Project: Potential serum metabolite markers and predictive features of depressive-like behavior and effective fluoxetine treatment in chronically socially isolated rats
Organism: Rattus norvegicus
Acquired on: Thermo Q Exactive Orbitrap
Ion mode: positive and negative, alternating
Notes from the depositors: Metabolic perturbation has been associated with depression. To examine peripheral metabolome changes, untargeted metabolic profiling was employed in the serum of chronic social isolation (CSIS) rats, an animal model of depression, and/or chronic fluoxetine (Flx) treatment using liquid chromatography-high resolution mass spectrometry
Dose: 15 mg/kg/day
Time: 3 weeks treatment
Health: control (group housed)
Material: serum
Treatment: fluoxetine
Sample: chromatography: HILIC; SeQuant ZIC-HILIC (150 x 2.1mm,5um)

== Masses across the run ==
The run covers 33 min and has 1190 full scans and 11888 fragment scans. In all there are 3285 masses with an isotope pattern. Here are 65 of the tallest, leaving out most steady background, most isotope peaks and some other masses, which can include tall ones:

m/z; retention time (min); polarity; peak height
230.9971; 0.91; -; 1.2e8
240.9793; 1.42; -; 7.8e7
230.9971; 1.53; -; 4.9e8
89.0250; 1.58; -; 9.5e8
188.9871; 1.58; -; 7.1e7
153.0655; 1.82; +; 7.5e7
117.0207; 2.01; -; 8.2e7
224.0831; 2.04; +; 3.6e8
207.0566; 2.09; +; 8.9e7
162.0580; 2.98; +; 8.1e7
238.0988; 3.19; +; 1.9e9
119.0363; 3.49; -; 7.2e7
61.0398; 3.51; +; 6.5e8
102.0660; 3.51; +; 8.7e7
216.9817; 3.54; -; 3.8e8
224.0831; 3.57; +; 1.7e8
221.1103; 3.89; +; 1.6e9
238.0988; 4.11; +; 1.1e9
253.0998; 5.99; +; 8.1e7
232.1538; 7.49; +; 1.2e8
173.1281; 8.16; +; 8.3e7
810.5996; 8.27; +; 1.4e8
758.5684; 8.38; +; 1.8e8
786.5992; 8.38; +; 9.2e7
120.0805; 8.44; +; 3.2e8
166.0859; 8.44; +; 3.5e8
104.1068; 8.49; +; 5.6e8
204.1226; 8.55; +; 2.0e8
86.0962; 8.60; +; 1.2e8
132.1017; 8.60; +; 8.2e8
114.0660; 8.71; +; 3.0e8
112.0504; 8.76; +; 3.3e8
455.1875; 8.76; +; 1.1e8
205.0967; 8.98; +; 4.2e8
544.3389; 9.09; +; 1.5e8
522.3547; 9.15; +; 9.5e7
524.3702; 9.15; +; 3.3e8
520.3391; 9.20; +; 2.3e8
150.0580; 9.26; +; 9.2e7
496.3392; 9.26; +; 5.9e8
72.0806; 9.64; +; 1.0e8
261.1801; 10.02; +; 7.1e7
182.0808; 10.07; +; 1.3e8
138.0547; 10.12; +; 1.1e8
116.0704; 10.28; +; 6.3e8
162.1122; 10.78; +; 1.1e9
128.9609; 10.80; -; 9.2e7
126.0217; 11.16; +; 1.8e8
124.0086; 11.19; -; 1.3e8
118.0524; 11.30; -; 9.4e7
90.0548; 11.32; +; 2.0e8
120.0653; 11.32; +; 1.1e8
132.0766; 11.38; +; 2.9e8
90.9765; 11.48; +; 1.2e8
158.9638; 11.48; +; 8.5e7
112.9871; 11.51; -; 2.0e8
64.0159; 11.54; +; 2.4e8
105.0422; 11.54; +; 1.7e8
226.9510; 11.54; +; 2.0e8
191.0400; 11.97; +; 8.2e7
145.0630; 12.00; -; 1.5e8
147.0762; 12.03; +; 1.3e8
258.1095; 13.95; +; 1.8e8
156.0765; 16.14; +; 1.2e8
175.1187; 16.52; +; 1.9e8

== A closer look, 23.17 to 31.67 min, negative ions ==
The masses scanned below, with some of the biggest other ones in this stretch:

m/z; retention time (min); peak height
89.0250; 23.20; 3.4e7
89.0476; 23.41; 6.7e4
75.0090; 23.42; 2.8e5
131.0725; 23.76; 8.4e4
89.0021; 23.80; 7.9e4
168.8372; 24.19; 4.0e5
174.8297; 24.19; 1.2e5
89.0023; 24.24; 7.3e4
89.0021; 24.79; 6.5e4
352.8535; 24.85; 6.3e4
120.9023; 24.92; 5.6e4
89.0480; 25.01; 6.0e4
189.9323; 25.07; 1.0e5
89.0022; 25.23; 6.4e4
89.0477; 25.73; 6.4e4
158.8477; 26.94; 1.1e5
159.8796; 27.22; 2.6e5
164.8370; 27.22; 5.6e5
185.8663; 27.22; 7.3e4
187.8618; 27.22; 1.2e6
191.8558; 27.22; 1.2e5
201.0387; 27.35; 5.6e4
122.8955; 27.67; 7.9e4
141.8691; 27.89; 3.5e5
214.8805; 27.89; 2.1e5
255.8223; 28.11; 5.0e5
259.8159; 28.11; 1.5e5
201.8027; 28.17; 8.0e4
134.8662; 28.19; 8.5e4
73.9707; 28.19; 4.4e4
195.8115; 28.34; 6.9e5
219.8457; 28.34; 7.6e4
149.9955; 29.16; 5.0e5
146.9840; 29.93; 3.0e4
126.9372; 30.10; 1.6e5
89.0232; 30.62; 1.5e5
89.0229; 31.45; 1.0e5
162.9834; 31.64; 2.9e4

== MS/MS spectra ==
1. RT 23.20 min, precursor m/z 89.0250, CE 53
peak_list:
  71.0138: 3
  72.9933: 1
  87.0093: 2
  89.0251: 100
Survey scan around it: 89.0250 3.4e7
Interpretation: Mass differences fit H2O to 71.0138. Peaks explained: 72.9933 C2HO3-, 71.0138 C3H3O2-. Ion C3H5O3-, likely [M-H]- of C3H6O3; structure open.
Ranked candidates for C3H6O3 [M-H]-:
- Lactic acid, CC(O)C(=O)O: 0.17
- 1,1-dihydroxypropan-2-one, CC(=O)C(O)O: 0.08
- Dihydroxyacetone, O=C(CO)CO: 0.06
- prop-2-ene-1,1,2-triol, C=C(O)C(O)O: 0.05
- 3,3-dihydroxypropanal, O=CCC(O)O: 0.04
- other: 0.60

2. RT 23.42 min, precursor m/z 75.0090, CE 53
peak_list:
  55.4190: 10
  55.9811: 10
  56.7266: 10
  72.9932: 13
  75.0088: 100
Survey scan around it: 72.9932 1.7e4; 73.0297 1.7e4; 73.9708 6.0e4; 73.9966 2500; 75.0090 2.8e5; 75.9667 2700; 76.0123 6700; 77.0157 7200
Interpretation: Ion C2H3O3-, likely [M-H]- of C2H4O3; structure open.

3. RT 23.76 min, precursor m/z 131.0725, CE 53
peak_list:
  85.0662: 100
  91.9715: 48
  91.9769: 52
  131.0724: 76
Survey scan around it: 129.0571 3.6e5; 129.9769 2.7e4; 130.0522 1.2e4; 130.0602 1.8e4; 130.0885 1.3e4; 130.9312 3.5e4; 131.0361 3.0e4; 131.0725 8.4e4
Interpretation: Tentative composition C6H11O3-.

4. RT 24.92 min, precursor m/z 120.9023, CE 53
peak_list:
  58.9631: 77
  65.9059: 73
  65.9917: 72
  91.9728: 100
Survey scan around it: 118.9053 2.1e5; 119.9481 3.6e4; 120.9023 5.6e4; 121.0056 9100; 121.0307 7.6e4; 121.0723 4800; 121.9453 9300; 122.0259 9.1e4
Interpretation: Reads as inorganic or metal-containing ion. The spectrum may be mixed.

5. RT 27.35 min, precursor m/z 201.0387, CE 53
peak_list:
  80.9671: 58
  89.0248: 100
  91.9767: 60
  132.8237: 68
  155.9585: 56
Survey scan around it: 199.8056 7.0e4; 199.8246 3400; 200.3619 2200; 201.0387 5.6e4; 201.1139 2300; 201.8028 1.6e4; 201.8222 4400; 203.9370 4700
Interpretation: Reads as inorganic or metal-containing ion.

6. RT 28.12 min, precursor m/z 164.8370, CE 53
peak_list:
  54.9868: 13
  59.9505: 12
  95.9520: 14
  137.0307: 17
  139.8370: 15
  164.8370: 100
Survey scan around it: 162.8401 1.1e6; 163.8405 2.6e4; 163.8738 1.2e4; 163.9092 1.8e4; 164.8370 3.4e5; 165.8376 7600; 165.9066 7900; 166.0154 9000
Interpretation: Reads as inorganic or metal-containing ion.

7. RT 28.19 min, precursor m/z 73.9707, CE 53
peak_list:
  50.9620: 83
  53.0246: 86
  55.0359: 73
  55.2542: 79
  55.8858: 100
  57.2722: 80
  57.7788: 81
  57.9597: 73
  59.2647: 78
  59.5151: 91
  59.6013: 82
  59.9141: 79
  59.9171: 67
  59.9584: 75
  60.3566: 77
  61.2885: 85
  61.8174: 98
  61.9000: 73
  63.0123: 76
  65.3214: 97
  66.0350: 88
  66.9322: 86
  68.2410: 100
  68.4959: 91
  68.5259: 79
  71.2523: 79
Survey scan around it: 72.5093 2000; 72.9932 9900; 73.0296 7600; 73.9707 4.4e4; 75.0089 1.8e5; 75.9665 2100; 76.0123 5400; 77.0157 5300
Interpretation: Reads as inorganic or metal-containing ion.

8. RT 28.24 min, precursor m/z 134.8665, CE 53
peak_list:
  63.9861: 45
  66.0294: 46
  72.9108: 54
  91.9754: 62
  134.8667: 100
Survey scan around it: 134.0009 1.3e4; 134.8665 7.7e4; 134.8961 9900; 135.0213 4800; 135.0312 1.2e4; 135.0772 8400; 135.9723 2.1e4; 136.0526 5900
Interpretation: Reads as inorganic or metal-containing ion.

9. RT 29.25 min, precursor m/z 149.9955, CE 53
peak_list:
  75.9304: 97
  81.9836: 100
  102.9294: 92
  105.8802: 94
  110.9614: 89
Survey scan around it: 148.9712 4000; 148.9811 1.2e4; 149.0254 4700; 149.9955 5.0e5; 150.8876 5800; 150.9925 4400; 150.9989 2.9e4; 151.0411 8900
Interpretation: Reads as inorganic or metal-containing ion.

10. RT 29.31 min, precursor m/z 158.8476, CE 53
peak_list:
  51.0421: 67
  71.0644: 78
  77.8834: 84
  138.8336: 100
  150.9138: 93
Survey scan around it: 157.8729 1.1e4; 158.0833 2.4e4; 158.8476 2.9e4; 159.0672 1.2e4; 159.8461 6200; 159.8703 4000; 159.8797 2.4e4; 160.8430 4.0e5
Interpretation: Reads as inorganic or metal-containing ion.

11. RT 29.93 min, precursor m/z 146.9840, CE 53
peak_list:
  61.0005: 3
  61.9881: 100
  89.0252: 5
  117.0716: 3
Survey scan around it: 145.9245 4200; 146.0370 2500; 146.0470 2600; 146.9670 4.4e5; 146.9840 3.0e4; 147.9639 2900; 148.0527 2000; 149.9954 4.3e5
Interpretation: Reads as inorganic or metal-containing ion. The spectrum may be mixed.

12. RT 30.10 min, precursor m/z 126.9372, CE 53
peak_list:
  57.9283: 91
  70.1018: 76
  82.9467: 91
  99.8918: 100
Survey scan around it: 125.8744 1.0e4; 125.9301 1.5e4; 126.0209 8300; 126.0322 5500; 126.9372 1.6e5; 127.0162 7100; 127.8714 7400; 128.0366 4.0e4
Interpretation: Reads as inorganic or metal-containing ion.

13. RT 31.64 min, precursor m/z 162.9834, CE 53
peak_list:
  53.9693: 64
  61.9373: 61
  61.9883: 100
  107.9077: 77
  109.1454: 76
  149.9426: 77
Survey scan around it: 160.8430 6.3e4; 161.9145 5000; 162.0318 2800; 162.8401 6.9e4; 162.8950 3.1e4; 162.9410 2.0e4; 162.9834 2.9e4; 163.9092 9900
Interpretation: Reads as inorganic or metal-containing ion. The spectrum may be mixed.

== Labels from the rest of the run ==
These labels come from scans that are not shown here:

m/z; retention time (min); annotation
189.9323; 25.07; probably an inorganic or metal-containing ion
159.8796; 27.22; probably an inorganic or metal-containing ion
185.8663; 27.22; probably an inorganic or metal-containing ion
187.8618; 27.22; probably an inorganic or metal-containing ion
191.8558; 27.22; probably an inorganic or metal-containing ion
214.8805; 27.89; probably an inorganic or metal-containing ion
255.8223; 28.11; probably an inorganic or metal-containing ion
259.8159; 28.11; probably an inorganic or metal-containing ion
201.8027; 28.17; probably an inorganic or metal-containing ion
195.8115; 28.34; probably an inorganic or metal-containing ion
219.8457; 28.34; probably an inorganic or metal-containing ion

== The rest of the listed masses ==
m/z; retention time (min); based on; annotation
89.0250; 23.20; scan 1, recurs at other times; probably C3H6O3 [M-H]- (perhaps background, or a peak's tail)
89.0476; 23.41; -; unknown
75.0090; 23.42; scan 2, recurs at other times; probably C2H4O3 [M-H]- (perhaps background, or a peak's tail)
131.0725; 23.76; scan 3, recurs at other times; tentatively C6H11O3- (perhaps background, or a peak's tail)
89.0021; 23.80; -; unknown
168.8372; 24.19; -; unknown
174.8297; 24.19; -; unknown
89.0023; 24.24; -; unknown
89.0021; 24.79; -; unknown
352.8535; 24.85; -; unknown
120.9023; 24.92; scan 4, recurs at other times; probably an inorganic or metal-containing ion (perhaps background, or a peak's tail)
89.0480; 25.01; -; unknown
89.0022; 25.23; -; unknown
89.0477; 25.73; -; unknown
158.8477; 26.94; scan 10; probably an inorganic or metal-containing ion
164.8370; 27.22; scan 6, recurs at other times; probably an inorganic or metal-containing ion (perhaps background, or a peak's tail)
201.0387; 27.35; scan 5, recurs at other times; probably an inorganic or metal-containing ion (perhaps background, or a peak's tail)
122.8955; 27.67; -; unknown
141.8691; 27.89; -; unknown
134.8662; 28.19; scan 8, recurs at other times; probably an inorganic or metal-containing ion (perhaps background, or a peak's tail)
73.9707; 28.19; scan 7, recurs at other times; probably an inorganic or metal-containing ion (perhaps background, or a peak's tail)
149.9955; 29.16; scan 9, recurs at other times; probably an inorganic or metal-containing ion (perhaps background, or a peak's tail)
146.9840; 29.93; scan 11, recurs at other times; probably an inorganic or metal-containing ion (perhaps background, or a peak's tail)
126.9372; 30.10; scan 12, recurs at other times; probably an inorganic or metal-containing ion (perhaps background, or a peak's tail)
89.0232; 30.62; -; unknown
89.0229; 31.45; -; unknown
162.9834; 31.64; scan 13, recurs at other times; probably an inorganic or metal-containing ion (perhaps background, or a peak's tail)